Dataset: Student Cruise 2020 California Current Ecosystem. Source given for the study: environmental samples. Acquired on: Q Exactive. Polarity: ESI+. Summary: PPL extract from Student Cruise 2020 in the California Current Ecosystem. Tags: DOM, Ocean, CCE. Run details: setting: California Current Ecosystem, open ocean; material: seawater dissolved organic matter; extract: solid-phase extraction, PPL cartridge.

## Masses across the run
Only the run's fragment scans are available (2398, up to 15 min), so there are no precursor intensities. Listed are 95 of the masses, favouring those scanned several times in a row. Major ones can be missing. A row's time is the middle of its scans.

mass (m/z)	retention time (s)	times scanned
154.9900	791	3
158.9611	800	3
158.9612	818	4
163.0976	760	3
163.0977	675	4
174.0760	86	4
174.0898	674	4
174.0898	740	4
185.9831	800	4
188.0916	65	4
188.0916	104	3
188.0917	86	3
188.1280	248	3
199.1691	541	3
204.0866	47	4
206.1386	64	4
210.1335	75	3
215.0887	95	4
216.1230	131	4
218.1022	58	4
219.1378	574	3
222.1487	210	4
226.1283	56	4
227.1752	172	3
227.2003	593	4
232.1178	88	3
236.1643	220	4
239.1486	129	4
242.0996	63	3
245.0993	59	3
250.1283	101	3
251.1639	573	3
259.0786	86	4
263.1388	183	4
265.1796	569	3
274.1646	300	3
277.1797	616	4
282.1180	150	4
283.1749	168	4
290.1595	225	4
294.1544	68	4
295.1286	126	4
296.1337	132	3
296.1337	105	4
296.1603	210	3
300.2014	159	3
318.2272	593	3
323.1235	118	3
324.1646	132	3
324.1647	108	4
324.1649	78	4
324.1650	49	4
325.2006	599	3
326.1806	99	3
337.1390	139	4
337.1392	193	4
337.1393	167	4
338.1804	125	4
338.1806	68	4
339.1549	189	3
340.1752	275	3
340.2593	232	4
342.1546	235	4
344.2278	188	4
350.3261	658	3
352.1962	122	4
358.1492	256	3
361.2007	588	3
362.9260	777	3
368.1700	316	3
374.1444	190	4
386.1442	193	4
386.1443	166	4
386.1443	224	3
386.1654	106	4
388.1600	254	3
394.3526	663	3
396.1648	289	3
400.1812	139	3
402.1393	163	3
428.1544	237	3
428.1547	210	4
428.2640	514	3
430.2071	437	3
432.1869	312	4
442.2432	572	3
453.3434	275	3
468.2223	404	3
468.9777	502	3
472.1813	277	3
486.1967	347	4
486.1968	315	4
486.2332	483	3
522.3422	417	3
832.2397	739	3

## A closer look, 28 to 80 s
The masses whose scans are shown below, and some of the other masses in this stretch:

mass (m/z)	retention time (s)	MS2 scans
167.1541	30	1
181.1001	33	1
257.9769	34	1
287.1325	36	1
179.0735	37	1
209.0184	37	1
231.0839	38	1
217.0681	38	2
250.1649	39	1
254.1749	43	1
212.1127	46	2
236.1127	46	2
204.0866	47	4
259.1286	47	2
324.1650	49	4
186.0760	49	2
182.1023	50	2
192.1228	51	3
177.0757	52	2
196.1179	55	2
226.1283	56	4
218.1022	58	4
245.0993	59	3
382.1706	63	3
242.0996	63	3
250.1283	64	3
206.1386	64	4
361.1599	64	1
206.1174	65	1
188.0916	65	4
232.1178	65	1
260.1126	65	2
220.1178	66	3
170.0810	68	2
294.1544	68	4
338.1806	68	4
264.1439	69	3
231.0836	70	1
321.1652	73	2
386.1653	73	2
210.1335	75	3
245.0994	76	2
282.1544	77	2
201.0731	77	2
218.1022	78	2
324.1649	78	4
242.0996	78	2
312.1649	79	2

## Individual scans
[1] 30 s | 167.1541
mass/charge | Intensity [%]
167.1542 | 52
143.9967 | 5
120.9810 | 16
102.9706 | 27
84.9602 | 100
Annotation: Ion formula probably C10H19N2+. The call may need more than this one scan. Some main peaks are unassigned, so the spectrum may be mixed.

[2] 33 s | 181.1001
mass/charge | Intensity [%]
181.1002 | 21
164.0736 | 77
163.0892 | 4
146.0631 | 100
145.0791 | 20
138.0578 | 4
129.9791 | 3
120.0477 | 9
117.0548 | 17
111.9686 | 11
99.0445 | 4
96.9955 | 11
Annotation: Ion formula probably C6H17N2O2S+. The call may need more than this one scan.
Peak assignments:
- 181.1002 = precursor
- 164.0736 = C6H14NO2S+ (loss of NH3)
- 146.0631 = C6H12NOS+ (loss of H2O + NH3)
- 145.0791 = C6H13N2S+ (loss of 2 H2O)
- 120.0477 = C4H10NOS+ (loss of C2H7NO)
- 99.0445 = C5H7O2+

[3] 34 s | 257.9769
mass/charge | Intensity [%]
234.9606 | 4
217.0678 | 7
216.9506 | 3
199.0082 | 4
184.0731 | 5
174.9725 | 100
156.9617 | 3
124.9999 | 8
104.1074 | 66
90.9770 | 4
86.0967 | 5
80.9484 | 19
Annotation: Likely inorganic or metal-containing ion. This scan alone may not settle the call.

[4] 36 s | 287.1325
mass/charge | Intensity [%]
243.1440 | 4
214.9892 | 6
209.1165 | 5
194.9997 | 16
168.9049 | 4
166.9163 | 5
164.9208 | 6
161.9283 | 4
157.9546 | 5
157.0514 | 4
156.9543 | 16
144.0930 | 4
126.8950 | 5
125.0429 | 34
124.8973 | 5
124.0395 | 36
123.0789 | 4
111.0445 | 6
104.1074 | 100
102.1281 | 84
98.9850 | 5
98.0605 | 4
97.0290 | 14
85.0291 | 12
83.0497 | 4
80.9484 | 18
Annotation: Low-mass fragments fit 111.0445 C6H7O2+, 104.1074 C5H14NO+, 97.0290 C5H5O2+, 85.0291 C4H5O2+. Possible markers: 104.1074 (choline).

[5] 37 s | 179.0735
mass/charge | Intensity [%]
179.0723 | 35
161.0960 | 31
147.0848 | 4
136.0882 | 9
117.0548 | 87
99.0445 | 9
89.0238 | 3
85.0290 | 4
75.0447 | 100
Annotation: Ion C7H15O3S+, likely [M]+ of C7H15O3S; structure open.
Ranked candidates for C7H15O3S [M]+:
- (4-carboxy-3-hydroxybutyl)-dimethylsulfanium, C[S+](C)CCC(O)CC(=O)O 10%
- COC(=O)C(O)CC[S+](C)C (in silico) 7%
- COC(=O)CC(O)C[S+](C)C (in silico) 4%
- not listed 79%
Peak assignments:
- 179.0723 = precursor
- 117.0548 = C5H9O3+ (loss of C2H6S)
- 99.0445 = C5H7O2+
- 85.0290 = C4H5O2+
- 75.0447 = C3H7O2+

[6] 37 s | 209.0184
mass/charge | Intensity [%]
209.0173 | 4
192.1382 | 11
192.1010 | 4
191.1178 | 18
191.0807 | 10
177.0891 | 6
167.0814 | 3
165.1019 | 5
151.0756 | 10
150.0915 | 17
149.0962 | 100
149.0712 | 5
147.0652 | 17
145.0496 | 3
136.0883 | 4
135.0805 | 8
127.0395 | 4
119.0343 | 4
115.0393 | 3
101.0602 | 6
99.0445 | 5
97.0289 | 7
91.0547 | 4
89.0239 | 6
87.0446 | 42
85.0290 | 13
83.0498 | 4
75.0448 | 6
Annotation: Low-mass fragments fit 89.0239 C3H5O3+, 85.0290 C4H5O2+.

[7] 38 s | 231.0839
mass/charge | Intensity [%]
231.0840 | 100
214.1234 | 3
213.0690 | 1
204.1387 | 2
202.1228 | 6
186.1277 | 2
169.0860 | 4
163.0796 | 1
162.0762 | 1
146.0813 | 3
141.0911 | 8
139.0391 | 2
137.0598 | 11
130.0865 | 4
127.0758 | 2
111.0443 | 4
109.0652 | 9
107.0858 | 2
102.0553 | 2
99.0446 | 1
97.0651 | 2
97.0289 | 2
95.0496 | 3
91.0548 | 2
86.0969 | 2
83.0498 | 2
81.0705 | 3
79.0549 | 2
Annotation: Low-mass fragments fit 107.0858 C8H11+, 102.0553 C4H8NO2+, 95.0496 C6H7O+, 91.0548 C7H7+, 81.0705 C6H9+, 79.0549 C6H7+. Possible markers: 91.0548 (benzyl or tropylium).

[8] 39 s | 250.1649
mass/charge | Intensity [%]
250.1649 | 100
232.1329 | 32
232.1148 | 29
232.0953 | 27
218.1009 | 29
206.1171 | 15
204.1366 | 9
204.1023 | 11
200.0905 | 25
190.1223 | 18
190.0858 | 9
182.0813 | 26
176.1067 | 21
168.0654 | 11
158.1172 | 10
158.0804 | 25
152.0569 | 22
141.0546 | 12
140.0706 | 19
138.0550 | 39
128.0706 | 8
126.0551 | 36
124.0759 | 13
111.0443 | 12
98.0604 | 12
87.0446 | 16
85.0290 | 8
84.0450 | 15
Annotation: Ion formula probably C11H24NO5+. The call may need more than this one scan.

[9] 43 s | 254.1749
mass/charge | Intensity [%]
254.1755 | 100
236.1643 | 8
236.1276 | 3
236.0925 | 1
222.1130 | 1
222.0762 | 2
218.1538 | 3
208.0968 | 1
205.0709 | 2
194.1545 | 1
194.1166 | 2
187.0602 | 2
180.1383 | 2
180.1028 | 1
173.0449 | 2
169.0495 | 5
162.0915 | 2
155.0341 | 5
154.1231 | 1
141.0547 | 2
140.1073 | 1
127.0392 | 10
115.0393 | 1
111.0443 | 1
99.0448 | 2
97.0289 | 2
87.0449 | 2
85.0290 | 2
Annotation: Ion formula probably C14H24NO3+. The call may need more than this one scan.
Peak assignments:
- 254.1755 = precursor
- 236.1643 = C14H22NO2+ (loss of H2O)
- 218.1538 = C14H20NO+ (loss of 2 H2O)
- 194.1545 = C12H20NO+ (loss of C2H4O2)
- 180.1383 = C11H18NO+ (loss of C3H6O2)
- 180.1028 = C10H14NO2+ (loss of C4H10O)
- 154.1231 = C9H16NO+
- 141.0547 = C7H9O3+
- 140.1073 = C8H14NO+
- 127.0392 = C6H7O3+
- 115.0393 = C5H7O3+
- 111.0443 = C6H7O2+
- 99.0448 = C5H7O2+
- 97.0289 = C5H5O2+
- 87.0449 = C4H7O2+
- 85.0290 = C4H5O2+

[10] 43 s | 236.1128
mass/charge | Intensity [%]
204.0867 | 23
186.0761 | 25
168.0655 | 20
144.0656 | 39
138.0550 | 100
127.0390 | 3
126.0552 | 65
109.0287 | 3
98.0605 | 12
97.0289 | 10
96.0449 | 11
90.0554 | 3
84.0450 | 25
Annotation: Likely Methyl 2-acetamido-2-deoxy-glucopyranoside, COC1OC(CO)C(O)C(O)C1NC(C)=O or a close isomer (C9H17NO6, [M+H]+).
Peak assignments:
- 204.0867 = C8H14NO5+ (loss of CH4O)
- 186.0761 = C8H12NO4+
- 168.0655 = C8H10NO3+
- 144.0656 = C6H10NO3+ (loss of C3H8O3)
- 138.0550 = C7H8NO2+
- 126.0552 = C6H8NO2+
- 98.0605 = C5H8NO+
- 97.0289 = C5H5O2+
- 96.0449 = C5H6NO+
- 84.0450 = C4H6NO+

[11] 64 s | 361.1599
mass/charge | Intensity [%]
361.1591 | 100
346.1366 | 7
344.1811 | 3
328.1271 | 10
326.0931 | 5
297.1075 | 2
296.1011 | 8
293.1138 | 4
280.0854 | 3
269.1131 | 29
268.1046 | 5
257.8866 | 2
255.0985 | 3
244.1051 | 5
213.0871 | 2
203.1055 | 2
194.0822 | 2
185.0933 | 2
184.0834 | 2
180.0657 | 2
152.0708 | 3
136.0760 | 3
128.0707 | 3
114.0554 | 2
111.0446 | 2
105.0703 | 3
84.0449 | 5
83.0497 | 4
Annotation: Low-mass fragments fit 152.0708 C8H10NO2+, 136.0760 C8H10NO+, 128.0707 C6H10NO2+, 114.0554 C5H8NO2+, 111.0446 C6H7O2+, 105.0703 C8H9+, 84.0449 C4H6NO+, 83.0497 C5H7O+. Possible markers: 84.0449 (glutamate or glutamine fragment).

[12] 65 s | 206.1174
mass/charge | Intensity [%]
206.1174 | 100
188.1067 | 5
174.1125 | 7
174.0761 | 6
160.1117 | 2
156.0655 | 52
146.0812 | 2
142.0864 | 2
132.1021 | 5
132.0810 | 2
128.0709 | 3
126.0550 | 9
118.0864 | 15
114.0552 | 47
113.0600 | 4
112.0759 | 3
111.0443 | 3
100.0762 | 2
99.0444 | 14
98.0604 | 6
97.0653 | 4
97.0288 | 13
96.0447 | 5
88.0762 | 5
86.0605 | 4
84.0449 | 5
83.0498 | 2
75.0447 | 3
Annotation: Ion formula probably C12H16NO2+.
Peak assignments:
- 206.1174 = precursor
- 188.1067 = C12H14NO+ (loss of H2O)
- 160.1117 = C11H14N+ (loss of CH2O2)
- 128.0709 = C6H10NO2+ (loss of C6H6)
- 126.0550 = C6H8NO2+ (loss of C6H8)
- 118.0864 = C5H12NO2+ (loss of C7H4)
- 114.0552 = C5H8NO2+ (loss of C7H8)
- 113.0600 = C6H9O2+ (loss of C6H7N)
- 112.0759 = C6H10NO+ (loss of C6H6O)
- 111.0443 = C6H7O2+ (loss of C6H9N)
- 99.0444 = C5H7O2+
- 98.0604 = C5H8NO+
- 97.0653 = C6H9O+
- 97.0288 = C5H5O2+
- 96.0447 = C5H6NO+
- 88.0762 = C4H10NO+
- 86.0605 = C4H8NO+
- 84.0449 = C4H6NO+
- 75.0447 = C3H7O2+

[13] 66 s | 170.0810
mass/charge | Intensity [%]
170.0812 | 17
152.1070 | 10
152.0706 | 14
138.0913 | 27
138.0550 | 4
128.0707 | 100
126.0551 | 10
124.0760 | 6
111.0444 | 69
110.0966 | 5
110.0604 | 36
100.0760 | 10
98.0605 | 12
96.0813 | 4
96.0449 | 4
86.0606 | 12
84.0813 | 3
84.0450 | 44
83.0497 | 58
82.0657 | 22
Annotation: Ion formula C8H12NO3+; adduct and structure open. May be an in-source fragment.
Peak assignments:
- 170.0812 = precursor
- 152.0706 = C8H10NO2+ (loss of H2O)
- 138.0550 = C7H8NO2+ (loss of CH4O)
- 128.0707 = C6H10NO2+ (loss of C2H2O)
- 126.0551 = C6H8NO2+ (loss of C2H4O)
- 124.0760 = C7H10NO+ (loss of CH2O2)
- 111.0444 = C6H7O2+ (loss of C2H5NO)
- 110.0604 = C6H8NO+ (loss of C2H4O2)
- 100.0760 = C5H10NO+ (loss of C3H2O2)
- 98.0605 = C5H8NO+ (loss of C3H4O2)
- 96.0449 = C5H6NO+ (loss of C3H6O2)
- 86.0606 = C4H8NO+ (loss of C4H4O2)
- 84.0450 = C4H6NO+ (loss of C4H6O2)
- 83.0497 = C5H7O+ (loss of C3H5NO2)
- 82.0657 = C5H8N+ (loss of C3H4O3)

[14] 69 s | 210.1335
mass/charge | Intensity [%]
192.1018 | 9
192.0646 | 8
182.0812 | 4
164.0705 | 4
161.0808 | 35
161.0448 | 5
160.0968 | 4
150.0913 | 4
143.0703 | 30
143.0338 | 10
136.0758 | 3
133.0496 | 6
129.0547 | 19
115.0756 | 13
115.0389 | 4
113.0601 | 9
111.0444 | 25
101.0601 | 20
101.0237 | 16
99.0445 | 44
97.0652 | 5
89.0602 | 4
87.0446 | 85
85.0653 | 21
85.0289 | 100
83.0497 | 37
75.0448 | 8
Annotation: Ion C8H20NO5+, likely [M+NH4]+ of C8H16O5; structure open.
Peak assignments:
- 161.0808 = C7H13O4+
- 143.0703 = C7H11O3+
- 133.0496 = C5H9O4+
- 129.0547 = C6H9O3+
- 115.0756 = C6H11O2+
- 115.0389 = C5H7O3+
- 113.0601 = C6H9O2+
- 111.0444 = C6H7O2+
- 101.0601 = C5H9O2+
- 101.0237 = C4H5O3+
- 99.0445 = C5H7O2+
- 97.0652 = C6H9O+
- 89.0602 = C4H9O2+
- 87.0446 = C4H7O2+
- 85.0653 = C5H9O+
- 85.0289 = C4H5O2+
- 83.0497 = C5H7O+
- 75.0448 = C3H7O2+

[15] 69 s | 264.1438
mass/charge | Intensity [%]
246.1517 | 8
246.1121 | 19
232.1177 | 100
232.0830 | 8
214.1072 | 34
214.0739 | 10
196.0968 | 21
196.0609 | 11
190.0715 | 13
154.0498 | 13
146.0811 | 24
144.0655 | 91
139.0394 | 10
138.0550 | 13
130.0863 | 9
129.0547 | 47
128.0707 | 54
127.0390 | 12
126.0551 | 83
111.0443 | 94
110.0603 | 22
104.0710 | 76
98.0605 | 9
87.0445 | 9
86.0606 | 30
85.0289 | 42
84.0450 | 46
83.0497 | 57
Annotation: Ion C11H22NO6+, likely [M+H]+ of C11H21NO6; structure open. Likely class: Organooxygen compounds.
Peak assignments:
- 232.1177 = C10H18NO5+ (loss of CH4O)
- 214.1072 = C10H16NO4+
- 196.0968 = C10H14NO3+
- 190.0715 = C7H12NO5+ (loss of C4H10O)
- 146.0811 = C6H12NO3+
- 144.0655 = C6H10NO3+
- 139.0394 = C7H7O3+
- 138.0550 = C7H8NO2+
- 130.0863 = C6H12NO2+
- 129.0547 = C6H9O3+
- 128.0707 = C6H10NO2+
- 127.0390 = C6H7O3+
- 126.0551 = C6H8NO2+
- 111.0443 = C6H7O2+
- 110.0603 = C6H8NO+
- 104.0710 = C4H10NO2+
- 98.0605 = C5H8NO+
- 87.0445 = C4H7O2+
- 86.0606 = C4H8NO+
- 85.0289 = C4H5O2+
- 84.0450 = C4H6NO+
- 83.0497 = C5H7O+

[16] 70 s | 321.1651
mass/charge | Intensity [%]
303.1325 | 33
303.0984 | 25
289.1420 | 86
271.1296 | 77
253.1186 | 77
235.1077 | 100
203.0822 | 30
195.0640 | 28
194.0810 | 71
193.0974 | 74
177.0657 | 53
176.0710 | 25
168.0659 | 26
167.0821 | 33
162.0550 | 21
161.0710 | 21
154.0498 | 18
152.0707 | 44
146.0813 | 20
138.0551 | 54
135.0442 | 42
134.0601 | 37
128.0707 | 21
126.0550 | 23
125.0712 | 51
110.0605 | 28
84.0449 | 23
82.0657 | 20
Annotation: Ion C13H25N2O7+, likely [M+H]+ of C13H24N2O7; structure open.
Peak assignments:
- 303.1325 = C13H21NO7+•
- 271.1296 = C12H19N2O5+
- 253.1186 = C12H17N2O4+
- 235.1077 = C12H15N2O3+
- 203.0822 = C11H11N2O2+
- 194.0810 = C10H12NO3+
- 193.0974 = C10H13N2O2+
- 176.0710 = C10H10NO2+
- 168.0659 = C8H10NO3+
- 167.0821 = C8H11N2O2+
- 162.0550 = C9H8NO2+
- 161.0710 = C9H9N2O+
- 154.0498 = C7H8NO3+
- 152.0707 = C8H10NO2+
- 146.0813 = C6H12NO3+
- 138.0551 = C7H8NO2+
- 135.0442 = C8H7O2+
- 134.0601 = C8H8NO+
- 128.0707 = C6H10NO2+
- 126.0550 = C6H8NO2+
- 125.0712 = C6H9N2O+
- 110.0605 = C6H8NO+
- 84.0449 = C4H6NO+
- 82.0657 = C5H8N+

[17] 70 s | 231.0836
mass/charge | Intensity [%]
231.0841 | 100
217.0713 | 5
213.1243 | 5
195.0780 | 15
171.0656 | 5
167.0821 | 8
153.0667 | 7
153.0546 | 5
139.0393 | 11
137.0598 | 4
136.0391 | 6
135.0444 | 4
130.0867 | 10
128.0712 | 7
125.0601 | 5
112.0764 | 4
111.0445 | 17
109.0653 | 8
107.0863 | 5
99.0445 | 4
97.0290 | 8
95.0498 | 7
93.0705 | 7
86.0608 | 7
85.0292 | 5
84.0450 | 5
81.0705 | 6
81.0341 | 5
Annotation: Ion formula C8H16NaO6+; adduct and structure open.
Peak assignments:
- 231.0841 = precursor
- 171.0656 = C8H11O4+
- 153.0546 = C8H9O3+
- 139.0393 = C7H7O3+
- 137.0598 = C8H9O2+
- 135.0444 = C8H7O2+
- 125.0601 = C7H9O2+
- 111.0445 = C6H7O2+
- 109.0653 = C7H9O+
- 99.0445 = C5H7O2+
- 97.0290 = C5H5O2+
- 95.0498 = C6H7O+
- 93.0705 = C7H9+
- 85.0292 = C4H5O2+
- 81.0705 = C6H9+
- 81.0341 = C5H5O+

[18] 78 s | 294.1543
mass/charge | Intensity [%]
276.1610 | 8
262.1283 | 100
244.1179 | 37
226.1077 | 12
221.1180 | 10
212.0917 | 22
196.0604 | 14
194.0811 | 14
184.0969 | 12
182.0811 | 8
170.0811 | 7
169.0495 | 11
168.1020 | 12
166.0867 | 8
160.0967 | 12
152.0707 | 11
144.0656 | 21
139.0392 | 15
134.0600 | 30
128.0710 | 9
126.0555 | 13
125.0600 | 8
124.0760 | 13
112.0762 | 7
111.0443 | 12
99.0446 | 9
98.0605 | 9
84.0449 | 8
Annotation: Ion C12H24NO7+, likely [M+H]+ of C12H23NO7; structure open. Likely class: Organooxygen compounds.
Peak assignments:
- 262.1283 = C11H20NO6+ (loss of CH4O)
- 244.1179 = C11H18NO5+
- 226.1077 = C11H16NO4+
- 212.0917 = C10H14NO4+
- 196.0604 = C9H10NO4+
- 194.0811 = C10H12NO3+
- 184.0969 = C9H14NO3+
- 182.0811 = C9H12NO3+
- 168.1020 = C9H14NO2+
- 166.0867 = C9H12NO2+
- 160.0967 = C7H14NO3+
- 152.0707 = C8H10NO2+
- 144.0656 = C6H10NO3+
- 139.0392 = C7H7O3+
- 134.0600 = C8H8NO+
- 128.0710 = C6H10NO2+
- 126.0555 = C6H8NO2+
- 125.0600 = C7H9O2+
- 124.0760 = C7H10NO+
- 112.0762 = C6H10NO+
- 111.0443 = C6H7O2+
- 99.0446 = C5H7O2+
- 98.0605 = C5H8NO+
- 84.0449 = C4H6NO+

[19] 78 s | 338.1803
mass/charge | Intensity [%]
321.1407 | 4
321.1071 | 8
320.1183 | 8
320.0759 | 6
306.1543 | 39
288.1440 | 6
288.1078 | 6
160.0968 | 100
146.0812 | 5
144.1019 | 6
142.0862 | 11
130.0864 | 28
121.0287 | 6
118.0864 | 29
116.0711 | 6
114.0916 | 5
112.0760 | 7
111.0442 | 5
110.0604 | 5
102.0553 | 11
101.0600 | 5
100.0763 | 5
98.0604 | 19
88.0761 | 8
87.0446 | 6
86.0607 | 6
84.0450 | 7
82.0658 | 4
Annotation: Ion C14H28NO8+, likely [M+H]+ of C14H27NO8; structure open. Likely class: Organooxygen compounds.
Peak assignments:
- 160.0968 = C7H14NO3+
- 146.0812 = C6H12NO3+
- 144.1019 = C7H14NO2+
- 142.0862 = C7H12NO2+
- 130.0864 = C6H12NO2+
- 121.0287 = C7H5O2+
- 118.0864 = C5H12NO2+
- 116.0711 = C5H10NO2+
- 114.0916 = C6H12NO+
- 112.0760 = C6H10NO+
- 111.0442 = C6H7O2+
- 110.0604 = C6H8NO+
- 102.0553 = C4H8NO2+
- 101.0600 = C5H9O2+
- 100.0763 = C5H10NO+
- 98.0604 = C5H8NO+
- 88.0761 = C4H10NO+
- 87.0446 = C4H7O2+
- 86.0607 = C4H8NO+
- 84.0450 = C4H6NO+
- 82.0658 = C5H8N+

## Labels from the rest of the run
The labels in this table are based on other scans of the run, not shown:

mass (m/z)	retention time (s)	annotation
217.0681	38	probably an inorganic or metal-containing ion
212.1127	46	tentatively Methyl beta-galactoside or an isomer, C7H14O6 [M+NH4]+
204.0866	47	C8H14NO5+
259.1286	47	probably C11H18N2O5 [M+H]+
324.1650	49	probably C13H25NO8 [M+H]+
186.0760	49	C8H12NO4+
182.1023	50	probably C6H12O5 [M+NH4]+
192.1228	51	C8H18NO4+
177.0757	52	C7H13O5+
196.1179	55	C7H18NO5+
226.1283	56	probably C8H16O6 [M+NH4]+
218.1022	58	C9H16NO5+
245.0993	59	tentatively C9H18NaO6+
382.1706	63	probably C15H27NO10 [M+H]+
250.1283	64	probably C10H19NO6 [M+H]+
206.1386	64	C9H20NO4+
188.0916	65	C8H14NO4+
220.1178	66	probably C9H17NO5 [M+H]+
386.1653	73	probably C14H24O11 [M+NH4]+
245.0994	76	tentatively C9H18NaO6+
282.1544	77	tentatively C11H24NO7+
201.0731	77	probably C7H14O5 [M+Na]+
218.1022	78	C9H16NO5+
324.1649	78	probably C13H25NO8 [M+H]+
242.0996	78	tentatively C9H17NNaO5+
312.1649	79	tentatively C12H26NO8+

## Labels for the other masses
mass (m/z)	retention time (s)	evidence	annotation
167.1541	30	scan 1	tentatively C10H19N2+ (the spectrum may be mixed)
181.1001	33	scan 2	tentatively C6H17N2O2S+
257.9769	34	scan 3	probably an inorganic or metal-containing ion
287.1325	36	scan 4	unlabelled
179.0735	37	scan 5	probably C7H15O3S [M]+
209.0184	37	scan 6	unlabelled
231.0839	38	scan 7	unlabelled
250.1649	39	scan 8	tentatively C11H24NO5+
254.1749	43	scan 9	tentatively C14H24NO3+
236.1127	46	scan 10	likely Methyl 2-acetamido-2-deoxy-glucopyranoside or an isomer, C9H17NO6 [M+H]+
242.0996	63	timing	probably [M+Na]+ of the molecule that gives 220.1178 (C9H17NO5)
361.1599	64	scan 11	unlabelled
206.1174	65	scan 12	tentatively C12H16NO2+
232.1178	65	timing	probably [M+H-H2O]+ of the molecule that gives 250.1283 (C10H19NO6)
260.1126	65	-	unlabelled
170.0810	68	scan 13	C8H12NO3+
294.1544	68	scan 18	probably C12H23NO7 [M+H]+
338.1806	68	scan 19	probably C14H27NO8 [M+H]+
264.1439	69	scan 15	probably C11H21NO6 [M+H]+
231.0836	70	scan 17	C8H16NaO6+
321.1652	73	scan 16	probably C13H24N2O7 [M+H]+
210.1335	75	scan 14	probably C8H16O5 [M+NH4]+

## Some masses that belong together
- At 64 s, 2 masses probably come from one molecule, C10H19NO6: 250.1283 [M+H]+ and 232.1178 [M+H-H2O]+.
- At 66 s, 2 masses probably come from one molecule, C9H17NO5: 220.1178 [M+H]+ and 242.0996 [M+Na]+.